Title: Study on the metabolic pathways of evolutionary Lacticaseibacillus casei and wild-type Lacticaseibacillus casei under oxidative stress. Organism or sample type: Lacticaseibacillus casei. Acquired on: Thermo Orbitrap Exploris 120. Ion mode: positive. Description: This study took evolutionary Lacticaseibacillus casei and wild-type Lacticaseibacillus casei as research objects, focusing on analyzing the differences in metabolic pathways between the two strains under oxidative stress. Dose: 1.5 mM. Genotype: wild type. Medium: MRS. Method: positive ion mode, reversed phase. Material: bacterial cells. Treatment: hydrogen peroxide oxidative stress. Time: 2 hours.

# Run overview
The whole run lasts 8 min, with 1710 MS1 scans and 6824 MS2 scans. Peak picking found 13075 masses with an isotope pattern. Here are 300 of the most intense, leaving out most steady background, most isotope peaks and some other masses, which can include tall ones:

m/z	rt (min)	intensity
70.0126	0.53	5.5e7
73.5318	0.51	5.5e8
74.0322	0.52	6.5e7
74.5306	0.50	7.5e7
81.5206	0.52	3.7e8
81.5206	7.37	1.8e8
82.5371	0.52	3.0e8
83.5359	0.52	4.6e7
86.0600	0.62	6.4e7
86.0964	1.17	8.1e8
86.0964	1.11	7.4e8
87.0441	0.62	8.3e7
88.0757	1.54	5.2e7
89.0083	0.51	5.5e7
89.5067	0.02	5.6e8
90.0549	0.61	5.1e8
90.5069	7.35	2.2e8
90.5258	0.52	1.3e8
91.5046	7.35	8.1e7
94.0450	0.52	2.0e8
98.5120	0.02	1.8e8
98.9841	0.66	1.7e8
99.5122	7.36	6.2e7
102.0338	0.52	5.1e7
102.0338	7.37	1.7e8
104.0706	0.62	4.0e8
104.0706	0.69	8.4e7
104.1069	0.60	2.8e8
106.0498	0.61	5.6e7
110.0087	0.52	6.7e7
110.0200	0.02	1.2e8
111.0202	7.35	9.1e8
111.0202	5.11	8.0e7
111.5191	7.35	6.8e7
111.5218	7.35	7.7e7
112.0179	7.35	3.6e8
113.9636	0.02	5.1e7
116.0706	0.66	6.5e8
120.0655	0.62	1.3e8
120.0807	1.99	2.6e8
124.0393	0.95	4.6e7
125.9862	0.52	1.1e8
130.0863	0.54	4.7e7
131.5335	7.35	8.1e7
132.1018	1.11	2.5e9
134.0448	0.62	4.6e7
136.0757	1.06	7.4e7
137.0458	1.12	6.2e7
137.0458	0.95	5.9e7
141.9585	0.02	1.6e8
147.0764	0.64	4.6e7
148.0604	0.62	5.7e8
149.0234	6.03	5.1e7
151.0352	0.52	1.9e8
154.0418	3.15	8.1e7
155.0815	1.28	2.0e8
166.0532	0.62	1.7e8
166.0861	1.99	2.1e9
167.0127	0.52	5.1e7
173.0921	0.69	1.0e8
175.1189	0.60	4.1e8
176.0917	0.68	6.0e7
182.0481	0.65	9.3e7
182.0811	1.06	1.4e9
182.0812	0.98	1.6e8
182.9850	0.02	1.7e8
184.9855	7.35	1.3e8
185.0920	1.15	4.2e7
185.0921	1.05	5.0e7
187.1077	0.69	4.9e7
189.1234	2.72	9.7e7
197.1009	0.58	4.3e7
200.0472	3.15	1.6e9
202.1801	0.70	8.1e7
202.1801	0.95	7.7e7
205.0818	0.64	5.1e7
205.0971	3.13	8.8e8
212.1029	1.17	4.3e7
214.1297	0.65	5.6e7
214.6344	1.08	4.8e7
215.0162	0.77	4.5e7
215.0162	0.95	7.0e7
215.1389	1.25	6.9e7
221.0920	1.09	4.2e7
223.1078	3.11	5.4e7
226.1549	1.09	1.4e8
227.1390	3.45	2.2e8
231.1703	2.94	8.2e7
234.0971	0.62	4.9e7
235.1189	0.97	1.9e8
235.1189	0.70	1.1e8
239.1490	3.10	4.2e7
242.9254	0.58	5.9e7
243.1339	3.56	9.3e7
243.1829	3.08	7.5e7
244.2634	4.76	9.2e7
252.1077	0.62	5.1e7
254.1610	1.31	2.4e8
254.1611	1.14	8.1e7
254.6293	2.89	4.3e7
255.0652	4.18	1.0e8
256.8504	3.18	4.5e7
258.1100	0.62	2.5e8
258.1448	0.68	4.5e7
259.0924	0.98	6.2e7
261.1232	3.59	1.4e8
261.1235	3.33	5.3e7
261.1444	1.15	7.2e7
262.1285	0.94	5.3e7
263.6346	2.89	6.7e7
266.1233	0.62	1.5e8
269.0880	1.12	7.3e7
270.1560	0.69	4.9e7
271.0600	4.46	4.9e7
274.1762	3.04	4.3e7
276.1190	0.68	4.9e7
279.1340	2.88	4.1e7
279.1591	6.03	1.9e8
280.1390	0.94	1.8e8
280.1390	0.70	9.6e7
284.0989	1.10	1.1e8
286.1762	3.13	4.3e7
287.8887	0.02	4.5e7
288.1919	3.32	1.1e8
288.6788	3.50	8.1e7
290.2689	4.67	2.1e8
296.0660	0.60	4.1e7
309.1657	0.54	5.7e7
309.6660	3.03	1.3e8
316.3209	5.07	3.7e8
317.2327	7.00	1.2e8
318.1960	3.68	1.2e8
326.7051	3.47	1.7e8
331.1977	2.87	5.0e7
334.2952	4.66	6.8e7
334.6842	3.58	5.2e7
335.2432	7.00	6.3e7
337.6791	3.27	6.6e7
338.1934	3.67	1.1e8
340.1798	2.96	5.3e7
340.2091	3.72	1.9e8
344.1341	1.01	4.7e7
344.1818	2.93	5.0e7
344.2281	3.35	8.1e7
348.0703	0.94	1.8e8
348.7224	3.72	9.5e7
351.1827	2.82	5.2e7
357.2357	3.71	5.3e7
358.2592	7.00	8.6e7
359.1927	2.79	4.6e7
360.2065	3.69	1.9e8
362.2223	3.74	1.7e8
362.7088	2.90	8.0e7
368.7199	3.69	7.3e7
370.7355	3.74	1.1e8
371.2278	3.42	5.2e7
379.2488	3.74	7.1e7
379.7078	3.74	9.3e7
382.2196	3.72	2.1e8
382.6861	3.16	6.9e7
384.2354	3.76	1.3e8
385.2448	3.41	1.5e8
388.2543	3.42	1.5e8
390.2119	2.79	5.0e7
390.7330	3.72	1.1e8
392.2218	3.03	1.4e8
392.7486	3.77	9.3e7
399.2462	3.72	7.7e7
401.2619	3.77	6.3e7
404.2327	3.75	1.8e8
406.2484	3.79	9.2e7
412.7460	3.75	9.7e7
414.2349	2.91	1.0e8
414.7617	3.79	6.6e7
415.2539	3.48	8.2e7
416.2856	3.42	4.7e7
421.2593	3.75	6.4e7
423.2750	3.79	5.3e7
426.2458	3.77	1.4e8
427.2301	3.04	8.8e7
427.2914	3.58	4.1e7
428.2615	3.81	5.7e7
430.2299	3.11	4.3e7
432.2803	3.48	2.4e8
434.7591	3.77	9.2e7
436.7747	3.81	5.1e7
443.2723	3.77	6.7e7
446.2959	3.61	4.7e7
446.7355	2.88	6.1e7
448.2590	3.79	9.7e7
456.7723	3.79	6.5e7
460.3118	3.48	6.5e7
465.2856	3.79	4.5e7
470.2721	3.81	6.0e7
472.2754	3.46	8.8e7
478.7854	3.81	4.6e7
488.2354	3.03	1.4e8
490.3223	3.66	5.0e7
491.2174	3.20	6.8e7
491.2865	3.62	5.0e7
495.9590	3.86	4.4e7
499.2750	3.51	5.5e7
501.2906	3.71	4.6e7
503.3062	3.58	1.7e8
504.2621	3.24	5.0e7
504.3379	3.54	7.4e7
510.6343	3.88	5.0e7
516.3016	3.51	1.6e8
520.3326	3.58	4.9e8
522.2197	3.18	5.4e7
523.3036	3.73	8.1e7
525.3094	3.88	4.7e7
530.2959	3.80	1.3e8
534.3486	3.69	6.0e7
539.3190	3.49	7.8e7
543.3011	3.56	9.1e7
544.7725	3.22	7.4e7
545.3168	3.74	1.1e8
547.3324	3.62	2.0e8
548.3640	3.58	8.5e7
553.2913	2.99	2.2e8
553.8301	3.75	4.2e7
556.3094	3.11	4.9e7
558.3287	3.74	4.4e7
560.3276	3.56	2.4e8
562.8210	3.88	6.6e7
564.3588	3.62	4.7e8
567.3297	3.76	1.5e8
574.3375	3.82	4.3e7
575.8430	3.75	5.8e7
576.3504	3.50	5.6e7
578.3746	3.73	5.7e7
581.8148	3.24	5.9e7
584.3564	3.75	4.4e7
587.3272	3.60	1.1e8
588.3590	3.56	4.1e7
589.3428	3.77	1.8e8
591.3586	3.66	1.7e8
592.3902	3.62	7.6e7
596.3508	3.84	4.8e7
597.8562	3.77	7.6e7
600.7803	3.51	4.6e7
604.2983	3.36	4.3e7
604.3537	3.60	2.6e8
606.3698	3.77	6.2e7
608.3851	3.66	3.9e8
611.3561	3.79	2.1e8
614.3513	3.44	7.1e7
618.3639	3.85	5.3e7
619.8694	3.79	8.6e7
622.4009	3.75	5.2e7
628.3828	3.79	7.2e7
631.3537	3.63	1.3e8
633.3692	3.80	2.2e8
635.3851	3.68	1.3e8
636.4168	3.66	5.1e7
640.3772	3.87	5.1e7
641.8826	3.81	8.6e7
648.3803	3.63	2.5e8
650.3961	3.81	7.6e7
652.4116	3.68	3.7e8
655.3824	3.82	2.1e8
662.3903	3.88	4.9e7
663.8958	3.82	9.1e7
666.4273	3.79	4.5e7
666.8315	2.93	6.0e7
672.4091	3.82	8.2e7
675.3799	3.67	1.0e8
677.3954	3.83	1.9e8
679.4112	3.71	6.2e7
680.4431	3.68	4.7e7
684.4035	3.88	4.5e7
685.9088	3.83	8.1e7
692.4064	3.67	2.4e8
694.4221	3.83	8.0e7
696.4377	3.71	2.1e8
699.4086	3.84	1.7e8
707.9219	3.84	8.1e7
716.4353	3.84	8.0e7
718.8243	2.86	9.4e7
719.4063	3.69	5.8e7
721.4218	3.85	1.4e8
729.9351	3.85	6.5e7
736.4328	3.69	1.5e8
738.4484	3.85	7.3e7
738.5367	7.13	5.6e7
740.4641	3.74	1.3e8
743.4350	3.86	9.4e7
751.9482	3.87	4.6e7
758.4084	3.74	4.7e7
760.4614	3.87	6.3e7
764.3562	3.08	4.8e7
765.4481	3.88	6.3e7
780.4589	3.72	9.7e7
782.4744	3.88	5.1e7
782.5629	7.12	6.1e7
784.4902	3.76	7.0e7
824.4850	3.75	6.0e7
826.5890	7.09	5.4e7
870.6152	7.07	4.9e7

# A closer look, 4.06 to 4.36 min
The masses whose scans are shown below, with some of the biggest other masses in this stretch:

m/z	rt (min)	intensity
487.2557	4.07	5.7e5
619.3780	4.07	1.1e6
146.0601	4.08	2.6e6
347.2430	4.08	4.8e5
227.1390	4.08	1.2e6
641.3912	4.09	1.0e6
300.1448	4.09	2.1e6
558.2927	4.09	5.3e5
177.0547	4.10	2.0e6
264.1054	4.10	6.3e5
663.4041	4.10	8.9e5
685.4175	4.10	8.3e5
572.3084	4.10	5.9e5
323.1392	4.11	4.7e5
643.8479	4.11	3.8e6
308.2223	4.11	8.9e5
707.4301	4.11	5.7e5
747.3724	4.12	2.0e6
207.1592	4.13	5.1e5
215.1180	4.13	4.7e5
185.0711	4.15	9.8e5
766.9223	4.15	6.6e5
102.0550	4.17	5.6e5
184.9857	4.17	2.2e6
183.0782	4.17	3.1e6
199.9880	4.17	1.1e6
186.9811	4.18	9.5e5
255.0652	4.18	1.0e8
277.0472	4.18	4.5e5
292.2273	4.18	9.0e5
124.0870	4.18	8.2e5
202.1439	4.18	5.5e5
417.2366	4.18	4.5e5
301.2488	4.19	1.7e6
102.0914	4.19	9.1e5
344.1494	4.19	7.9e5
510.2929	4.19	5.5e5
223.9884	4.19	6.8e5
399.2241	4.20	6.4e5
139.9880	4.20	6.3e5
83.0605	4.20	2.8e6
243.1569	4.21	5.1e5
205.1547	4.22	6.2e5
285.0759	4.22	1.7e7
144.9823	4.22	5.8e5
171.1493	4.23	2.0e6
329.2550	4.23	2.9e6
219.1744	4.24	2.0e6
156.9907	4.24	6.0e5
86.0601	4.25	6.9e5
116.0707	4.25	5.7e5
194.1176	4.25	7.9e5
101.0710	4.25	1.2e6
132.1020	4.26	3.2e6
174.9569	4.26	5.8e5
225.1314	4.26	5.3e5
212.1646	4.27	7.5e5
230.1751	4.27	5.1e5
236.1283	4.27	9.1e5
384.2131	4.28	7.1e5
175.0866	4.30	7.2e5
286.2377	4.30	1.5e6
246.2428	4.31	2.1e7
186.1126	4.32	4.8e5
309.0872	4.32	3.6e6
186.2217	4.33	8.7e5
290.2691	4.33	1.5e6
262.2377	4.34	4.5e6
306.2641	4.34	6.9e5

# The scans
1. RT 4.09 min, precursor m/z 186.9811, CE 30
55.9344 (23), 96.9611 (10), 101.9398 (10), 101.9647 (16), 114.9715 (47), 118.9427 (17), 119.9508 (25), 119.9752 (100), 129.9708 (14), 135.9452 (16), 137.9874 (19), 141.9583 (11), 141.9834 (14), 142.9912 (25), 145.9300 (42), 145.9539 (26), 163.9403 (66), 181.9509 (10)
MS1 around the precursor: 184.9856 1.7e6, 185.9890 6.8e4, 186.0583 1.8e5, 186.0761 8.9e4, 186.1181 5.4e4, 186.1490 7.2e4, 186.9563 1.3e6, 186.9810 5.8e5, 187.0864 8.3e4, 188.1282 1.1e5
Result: Reads as inorganic or metal-containing ion. (p = 0.80) The spectrum may be mixed.

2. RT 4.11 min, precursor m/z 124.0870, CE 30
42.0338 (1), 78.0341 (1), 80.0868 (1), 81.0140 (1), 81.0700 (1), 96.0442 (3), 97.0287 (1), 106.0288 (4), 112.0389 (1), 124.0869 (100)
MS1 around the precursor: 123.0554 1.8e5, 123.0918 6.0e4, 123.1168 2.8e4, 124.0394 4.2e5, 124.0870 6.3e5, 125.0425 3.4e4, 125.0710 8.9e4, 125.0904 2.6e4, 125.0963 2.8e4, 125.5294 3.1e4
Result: Ion formula probably C6H10N3+. A better scan would help confirm this.

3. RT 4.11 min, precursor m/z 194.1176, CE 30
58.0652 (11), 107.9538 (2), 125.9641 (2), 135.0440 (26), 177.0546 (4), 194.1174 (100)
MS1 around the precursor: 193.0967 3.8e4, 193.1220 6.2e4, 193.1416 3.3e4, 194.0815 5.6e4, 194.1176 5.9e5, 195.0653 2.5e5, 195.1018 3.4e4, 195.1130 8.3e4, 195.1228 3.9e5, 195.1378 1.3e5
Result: Losses from the precursor: C3H9N to 135.0440. Small ions: 58.0652 C3H8N+. Formula: undetermined. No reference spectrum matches.

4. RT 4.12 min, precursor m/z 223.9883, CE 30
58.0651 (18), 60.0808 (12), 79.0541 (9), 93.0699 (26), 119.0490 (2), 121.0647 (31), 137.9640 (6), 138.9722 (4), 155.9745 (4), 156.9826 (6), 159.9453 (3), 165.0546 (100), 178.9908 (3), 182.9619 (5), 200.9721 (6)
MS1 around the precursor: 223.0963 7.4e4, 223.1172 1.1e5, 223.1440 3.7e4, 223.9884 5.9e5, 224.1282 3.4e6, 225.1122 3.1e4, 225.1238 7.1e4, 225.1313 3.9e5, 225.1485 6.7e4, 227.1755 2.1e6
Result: Formula: undetermined. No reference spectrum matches. The spectrum may be mixed.

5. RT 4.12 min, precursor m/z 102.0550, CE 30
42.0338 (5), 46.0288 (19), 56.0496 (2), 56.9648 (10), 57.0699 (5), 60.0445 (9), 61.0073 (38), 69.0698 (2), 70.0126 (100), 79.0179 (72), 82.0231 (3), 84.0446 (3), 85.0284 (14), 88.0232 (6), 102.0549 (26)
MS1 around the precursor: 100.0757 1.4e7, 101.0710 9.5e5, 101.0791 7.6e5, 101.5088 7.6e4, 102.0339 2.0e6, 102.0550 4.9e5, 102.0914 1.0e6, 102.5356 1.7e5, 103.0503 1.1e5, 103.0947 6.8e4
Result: Likely formula C4H7NO2 ([M+H]+, ion C4H8NO2+). Some main peaks are unassigned, so the spectrum may be mixed. The spectrum may be mixed.

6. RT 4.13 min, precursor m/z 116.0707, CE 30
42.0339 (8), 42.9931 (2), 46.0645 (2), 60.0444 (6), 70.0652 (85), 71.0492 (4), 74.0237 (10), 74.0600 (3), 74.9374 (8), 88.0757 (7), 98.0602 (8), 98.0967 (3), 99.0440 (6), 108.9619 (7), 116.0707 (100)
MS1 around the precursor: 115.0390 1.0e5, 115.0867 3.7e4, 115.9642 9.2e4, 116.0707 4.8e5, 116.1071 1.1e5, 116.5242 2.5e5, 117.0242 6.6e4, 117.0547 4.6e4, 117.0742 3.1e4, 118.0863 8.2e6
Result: Likely Proline, O=C(O)C1CCCN1 or a close isomer (C5H9NO2, [M+H]+). (p = 0.76).
Possible structures for C5H9NO2 [M+H]+ (probability):
- Proline, O=C(O)C1CCCN1, p=38%
- 2-(prop-1-enylamino)acetic acid, CC=CNCC(=O)O, p=3%
- not listed, p=59%
Annotated peaks:
- m/z 42.0339 C2H4N+
- m/z 60.0444 C2H6NO+
- m/z 70.0652 C4H8N+
- m/z 71.0492 C4H7O+
- m/z 74.0237 C2H4NO2+
- m/z 88.0757 C4H10NO+
- m/z 98.0602 C5H8NO+
- m/z 99.0440 C5H7O2+
- m/z 116.0707 C5H10NO2+ precursor

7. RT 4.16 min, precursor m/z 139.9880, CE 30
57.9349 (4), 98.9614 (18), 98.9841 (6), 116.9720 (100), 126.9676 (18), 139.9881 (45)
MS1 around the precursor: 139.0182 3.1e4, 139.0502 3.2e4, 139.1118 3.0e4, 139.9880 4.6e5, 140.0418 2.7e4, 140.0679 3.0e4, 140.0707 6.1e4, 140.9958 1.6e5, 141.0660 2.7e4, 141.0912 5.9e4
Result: Reads as inorganic or metal-containing ion. (p = 0.80)

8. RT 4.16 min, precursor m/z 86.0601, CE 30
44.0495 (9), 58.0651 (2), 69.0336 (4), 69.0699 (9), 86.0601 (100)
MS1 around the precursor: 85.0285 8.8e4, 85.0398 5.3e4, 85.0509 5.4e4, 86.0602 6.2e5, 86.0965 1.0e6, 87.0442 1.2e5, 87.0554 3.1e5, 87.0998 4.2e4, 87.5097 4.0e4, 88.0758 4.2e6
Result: Likely formula C4H7NO ([M+H]+, ion C4H8NO+). (p = 0.98) The spectrum may be mixed.
Annotated peaks:
- m/z 44.0495 C2H6N+
- m/z 58.0651 C3H8N+
- m/z 69.0336 C4H5O+
- m/z 86.0601 C4H8NO+ precursor

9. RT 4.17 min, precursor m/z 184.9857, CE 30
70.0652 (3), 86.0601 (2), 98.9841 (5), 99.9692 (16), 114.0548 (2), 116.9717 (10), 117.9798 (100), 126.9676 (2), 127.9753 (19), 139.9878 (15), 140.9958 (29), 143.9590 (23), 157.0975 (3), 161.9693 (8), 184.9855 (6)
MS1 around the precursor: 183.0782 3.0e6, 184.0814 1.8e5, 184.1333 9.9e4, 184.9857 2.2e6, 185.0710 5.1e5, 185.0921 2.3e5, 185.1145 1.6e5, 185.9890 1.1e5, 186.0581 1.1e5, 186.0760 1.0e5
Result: Reads as inorganic or metal-containing ion. (p = 0.80)

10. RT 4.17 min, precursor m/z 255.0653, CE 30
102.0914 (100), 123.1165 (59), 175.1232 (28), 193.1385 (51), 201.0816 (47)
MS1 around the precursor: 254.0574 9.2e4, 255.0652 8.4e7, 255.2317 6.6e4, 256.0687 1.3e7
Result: The ion is C15H11O4+. A better scan would help confirm this. Some main peaks are unassigned, so the spectrum may be mixed.

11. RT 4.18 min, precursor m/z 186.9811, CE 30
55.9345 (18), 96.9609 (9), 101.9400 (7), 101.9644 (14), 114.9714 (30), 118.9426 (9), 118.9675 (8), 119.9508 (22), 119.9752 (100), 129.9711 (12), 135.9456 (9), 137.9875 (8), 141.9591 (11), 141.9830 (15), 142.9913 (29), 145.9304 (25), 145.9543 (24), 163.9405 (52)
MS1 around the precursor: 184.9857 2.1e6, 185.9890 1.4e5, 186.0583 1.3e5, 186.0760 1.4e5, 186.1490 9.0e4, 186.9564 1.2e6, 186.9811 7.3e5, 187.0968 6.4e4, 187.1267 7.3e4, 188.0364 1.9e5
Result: Reads as inorganic or metal-containing ion. (p = 0.80) The spectrum may be mixed.

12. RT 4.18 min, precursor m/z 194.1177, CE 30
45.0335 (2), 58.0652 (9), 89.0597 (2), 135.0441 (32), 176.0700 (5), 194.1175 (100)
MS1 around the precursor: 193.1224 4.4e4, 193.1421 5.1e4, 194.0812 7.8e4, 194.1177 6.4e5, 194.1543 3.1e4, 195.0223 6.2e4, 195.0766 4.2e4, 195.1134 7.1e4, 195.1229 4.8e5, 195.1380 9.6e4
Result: Losses from the precursor: C3H9N to 135.0441. Small ions: 89.0597 C4H9O2+, 58.0652 C3H8N+, 45.0335 C2H5O+. Formula: undetermined. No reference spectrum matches.

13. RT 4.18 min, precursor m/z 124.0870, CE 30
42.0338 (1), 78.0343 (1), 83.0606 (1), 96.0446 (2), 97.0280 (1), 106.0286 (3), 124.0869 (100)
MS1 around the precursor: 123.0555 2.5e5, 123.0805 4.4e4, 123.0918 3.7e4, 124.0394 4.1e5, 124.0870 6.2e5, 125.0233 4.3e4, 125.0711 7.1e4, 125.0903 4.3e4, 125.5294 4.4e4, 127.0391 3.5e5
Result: Ion formula probably C6H10N3+. A better scan would help confirm this.

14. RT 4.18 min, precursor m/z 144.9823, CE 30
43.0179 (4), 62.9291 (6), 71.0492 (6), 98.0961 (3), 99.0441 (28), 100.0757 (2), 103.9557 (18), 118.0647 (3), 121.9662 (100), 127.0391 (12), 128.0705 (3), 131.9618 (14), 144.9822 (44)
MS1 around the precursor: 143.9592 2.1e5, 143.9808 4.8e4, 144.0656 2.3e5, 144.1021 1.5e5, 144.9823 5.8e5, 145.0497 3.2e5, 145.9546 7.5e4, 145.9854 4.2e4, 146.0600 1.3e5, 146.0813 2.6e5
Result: Reads as inorganic or metal-containing ion. (p = 0.80)

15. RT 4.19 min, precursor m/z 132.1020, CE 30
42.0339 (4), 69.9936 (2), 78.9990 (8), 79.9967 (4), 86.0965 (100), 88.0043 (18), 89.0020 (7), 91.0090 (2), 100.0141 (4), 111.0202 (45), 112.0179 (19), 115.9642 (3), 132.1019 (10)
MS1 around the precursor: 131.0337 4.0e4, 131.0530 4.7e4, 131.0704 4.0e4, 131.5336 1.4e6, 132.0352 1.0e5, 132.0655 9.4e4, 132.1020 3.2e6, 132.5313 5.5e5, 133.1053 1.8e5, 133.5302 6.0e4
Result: Likely formula C6H13NO2 ([M+H]+, ion C6H14NO2+). (p = 0.93). Likely class: Carboxylic acids and derivatives. A better scan would help confirm this.
Possible structures for C6H13NO2 [M+H]+ (probability):
- Leucine, CC(C)CC(N)C(=O)O, p=12%
- Isoleucine, CCC(C)C(N)C(=O)O, p=6%
- Norleucine, CCCCC(N)C(=O)O, p=4%
- not listed, p=78%
Annotated peaks:
- m/z 86.0965 C5H12N+
- m/z 132.1019 C6H14NO2+ precursor

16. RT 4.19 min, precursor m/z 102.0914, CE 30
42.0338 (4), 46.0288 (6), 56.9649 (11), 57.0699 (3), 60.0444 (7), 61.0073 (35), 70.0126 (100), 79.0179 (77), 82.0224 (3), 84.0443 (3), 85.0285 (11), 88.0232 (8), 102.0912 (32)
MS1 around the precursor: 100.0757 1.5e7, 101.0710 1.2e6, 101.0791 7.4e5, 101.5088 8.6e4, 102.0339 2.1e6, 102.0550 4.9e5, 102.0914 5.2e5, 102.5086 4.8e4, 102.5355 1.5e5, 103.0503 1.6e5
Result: Ion formula probably C5H12NO+. Some main peaks are unassigned, so the spectrum may be mixed. The spectrum may be mixed.

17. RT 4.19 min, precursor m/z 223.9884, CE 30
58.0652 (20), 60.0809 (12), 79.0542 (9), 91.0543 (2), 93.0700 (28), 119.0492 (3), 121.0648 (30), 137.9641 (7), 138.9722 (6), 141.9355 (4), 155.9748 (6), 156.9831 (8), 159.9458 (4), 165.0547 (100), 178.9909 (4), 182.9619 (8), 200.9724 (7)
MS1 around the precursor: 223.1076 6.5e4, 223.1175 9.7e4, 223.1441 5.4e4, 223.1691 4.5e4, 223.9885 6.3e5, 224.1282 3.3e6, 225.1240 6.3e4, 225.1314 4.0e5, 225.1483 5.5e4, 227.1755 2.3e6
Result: Formula: undetermined. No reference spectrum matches. The spectrum may be mixed.

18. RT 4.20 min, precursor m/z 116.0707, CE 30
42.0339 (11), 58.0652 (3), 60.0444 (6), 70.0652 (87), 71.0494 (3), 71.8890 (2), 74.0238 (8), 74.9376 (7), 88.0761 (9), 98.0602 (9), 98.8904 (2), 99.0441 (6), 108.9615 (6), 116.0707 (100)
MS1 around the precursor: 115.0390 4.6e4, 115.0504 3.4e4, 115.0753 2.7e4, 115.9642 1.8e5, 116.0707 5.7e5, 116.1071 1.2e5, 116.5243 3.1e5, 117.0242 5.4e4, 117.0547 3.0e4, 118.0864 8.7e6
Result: Likely Proline, O=C(O)C1CCCN1 or a close isomer (C5H9NO2, [M+H]+). (p = 0.76) The spectrum may be mixed.
Possible structures for C5H9NO2 [M+H]+ (probability):
- Proline, O=C(O)C1CCCN1, p=38%
- 2-(prop-1-enylamino)acetic acid, CC=CNCC(=O)O, p=3%
- not listed, p=59%
Annotated peaks:
- m/z 42.0339 C2H4N+
- m/z 60.0444 C2H6NO+
- m/z 70.0652 C4H8N+
- m/z 74.0238 C2H4NO2+
- m/z 88.0761 C4H10NO+
- m/z 98.0602 C5H8NO+
- m/z 99.0441 C5H7O2+
- m/z 116.0707 C5H10NO2+ precursor

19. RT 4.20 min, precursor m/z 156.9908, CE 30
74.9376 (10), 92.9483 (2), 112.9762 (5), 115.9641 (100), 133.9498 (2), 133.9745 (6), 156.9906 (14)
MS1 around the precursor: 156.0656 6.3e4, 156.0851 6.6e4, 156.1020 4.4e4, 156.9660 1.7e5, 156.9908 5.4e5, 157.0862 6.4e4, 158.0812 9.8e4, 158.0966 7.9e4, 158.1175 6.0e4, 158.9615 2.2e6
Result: Reads as inorganic or metal-containing ion. (p = 0.80)

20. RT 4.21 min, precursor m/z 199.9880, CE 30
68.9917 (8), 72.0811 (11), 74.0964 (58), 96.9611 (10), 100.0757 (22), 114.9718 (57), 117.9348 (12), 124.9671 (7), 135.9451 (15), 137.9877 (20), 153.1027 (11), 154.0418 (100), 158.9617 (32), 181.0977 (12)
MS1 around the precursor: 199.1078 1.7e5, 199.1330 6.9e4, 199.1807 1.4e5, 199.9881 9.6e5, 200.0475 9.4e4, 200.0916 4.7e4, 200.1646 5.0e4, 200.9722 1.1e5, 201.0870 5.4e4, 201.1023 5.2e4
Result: Formula: undetermined. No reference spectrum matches.

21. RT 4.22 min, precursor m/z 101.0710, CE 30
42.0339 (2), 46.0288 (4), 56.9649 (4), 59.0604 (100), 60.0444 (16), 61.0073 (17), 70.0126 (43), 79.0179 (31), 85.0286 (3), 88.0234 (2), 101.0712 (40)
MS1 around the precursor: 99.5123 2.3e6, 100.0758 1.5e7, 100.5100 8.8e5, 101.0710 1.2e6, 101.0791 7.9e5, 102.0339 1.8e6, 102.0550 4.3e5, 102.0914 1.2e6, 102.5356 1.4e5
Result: Losses from the precursor: C2H2O to 59.0604. Small ions: 60.0444 C2H6NO+, 59.0604 C2H7N2+. Formula: undetermined. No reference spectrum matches. The spectrum may be mixed.

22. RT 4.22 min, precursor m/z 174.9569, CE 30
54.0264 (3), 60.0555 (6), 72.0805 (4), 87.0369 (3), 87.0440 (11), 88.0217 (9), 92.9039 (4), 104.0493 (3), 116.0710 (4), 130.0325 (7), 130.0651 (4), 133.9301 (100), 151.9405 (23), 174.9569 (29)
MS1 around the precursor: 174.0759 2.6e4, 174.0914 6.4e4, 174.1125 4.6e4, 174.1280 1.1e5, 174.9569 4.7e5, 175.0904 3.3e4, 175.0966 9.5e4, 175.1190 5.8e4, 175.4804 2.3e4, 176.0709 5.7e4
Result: Reads as inorganic or metal-containing ion. (p = 0.80)

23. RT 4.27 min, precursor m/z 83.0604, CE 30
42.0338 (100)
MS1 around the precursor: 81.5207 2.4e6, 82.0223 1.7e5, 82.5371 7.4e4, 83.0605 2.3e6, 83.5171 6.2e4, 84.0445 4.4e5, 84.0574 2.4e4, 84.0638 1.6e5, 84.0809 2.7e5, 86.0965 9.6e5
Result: The ion is C4H7N2+. (p = 0.99).
Annotated peaks:
- m/z 42.0338 C2H4N+

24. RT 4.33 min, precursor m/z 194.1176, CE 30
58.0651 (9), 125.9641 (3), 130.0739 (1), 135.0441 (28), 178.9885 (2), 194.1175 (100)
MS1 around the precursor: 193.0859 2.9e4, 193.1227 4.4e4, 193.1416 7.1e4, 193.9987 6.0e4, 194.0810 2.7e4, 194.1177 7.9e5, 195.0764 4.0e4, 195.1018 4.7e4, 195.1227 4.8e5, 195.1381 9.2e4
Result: Losses from the precursor: C3H9N to 135.0441. Small ions: 58.0651 C3H8N+. Formula: undetermined. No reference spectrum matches.

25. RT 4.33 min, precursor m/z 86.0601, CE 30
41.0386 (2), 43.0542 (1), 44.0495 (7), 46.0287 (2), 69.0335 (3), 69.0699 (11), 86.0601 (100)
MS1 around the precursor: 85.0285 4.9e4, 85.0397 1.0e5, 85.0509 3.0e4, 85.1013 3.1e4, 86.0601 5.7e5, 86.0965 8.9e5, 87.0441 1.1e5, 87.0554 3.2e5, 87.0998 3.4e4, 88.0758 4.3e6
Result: Likely formula C4H7NO ([M+H]+, ion C4H8NO+). (p = 0.97) The spectrum may be mixed.
Annotated peaks:
- m/z 41.0386 C3H5+
- m/z 43.0542 C3H7+
- m/z 44.0495 C2H6N+
- m/z 46.0287 CH4NO+
- m/z 69.0335 C4H5O+
- m/z 86.0601 C4H8NO+ precursor

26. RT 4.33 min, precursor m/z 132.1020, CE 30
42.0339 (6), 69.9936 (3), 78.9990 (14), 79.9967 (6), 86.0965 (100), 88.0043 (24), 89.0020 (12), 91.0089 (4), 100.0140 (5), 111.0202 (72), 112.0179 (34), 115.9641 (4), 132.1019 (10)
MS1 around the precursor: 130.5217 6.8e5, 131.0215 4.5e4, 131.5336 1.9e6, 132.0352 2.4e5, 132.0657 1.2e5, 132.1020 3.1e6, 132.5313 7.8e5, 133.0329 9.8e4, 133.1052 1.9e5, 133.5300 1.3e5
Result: The ion is C6H14NO2+. A better scan would help confirm this. Some main peaks are unassigned, so the spectrum may be mixed.

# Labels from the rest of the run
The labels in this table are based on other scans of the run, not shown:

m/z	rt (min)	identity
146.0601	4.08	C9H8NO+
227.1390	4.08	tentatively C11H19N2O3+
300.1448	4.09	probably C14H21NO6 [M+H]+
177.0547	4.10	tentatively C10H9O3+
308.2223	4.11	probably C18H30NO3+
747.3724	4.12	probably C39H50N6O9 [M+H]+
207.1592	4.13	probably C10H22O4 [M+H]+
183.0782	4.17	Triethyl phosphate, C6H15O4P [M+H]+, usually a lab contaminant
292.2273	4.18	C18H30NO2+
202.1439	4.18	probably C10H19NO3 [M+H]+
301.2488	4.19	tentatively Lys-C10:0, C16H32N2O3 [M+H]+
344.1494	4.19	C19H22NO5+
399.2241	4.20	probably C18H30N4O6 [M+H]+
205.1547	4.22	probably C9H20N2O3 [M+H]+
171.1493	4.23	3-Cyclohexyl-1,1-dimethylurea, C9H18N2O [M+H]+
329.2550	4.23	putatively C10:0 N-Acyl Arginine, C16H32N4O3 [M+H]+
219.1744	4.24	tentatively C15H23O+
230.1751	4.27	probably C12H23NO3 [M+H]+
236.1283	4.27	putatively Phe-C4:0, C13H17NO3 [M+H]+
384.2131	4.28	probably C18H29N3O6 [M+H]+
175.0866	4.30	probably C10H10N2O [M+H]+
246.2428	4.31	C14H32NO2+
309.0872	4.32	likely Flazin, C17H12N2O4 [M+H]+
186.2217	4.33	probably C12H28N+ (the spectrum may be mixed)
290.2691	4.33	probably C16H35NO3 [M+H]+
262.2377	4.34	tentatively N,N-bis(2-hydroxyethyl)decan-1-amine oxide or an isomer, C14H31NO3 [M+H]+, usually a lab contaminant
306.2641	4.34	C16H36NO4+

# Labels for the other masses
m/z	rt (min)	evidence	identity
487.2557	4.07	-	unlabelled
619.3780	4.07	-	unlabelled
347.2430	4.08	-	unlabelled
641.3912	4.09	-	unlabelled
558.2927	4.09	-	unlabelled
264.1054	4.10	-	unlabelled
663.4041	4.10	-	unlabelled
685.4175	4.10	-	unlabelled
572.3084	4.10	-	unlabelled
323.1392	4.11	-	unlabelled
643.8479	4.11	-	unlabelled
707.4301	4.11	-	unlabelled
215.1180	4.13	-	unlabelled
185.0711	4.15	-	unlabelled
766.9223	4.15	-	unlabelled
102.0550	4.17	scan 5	probably C4H7NO2 [M+H]+ (the spectrum may be mixed)
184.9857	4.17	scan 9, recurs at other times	probably an inorganic or metal-containing ion (perhaps background, or a peak's tail)
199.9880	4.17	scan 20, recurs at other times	unlabelled (perhaps background, or a peak's tail)
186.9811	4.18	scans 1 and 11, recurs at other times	probably an inorganic or metal-containing ion (perhaps background, or a peak's tail)
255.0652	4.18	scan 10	probably C15H11O4+ (the spectrum may be mixed)
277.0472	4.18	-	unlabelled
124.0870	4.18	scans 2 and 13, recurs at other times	tentatively C6H10N3+ (perhaps background, or a peak's tail)
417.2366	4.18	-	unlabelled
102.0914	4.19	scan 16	tentatively C5H12NO+ (the spectrum may be mixed)
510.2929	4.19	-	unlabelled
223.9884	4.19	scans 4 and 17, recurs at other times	unlabelled (perhaps background, or a peak's tail)
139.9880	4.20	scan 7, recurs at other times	probably an inorganic or metal-containing ion (perhaps background, or a peak's tail)
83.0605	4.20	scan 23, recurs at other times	C4H7N2+ (perhaps background, or a peak's tail)
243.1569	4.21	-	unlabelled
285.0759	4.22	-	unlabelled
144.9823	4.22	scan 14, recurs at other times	probably an inorganic or metal-containing ion (perhaps background, or a peak's tail)
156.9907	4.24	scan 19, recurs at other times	probably an inorganic or metal-containing ion (perhaps background, or a peak's tail)
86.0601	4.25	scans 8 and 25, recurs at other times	probably C4H7NO [M+H]+ (the spectrum may be mixed) (perhaps background, or a peak's tail)
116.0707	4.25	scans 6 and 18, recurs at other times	likely Proline or an isomer, C5H9NO2 [M+H]+ (perhaps background, or a peak's tail)
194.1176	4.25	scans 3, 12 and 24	unlabelled
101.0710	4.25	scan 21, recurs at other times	unlabelled (perhaps background, or a peak's tail)
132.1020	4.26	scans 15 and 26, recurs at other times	probably C6H13NO2 [M+H]+ (perhaps background, or a peak's tail)
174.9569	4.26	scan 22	probably an inorganic or metal-containing ion
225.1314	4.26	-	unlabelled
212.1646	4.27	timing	probably [M+H-H2O]+ of the molecule that gives 230.1751 (C12H23NO3)
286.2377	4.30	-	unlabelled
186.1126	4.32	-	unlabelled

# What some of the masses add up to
- At 4.27 min, 2 masses probably come from one molecule, C12H23NO3: 230.1751 [M+H]+ and 212.1646 [M+H-H2O]+.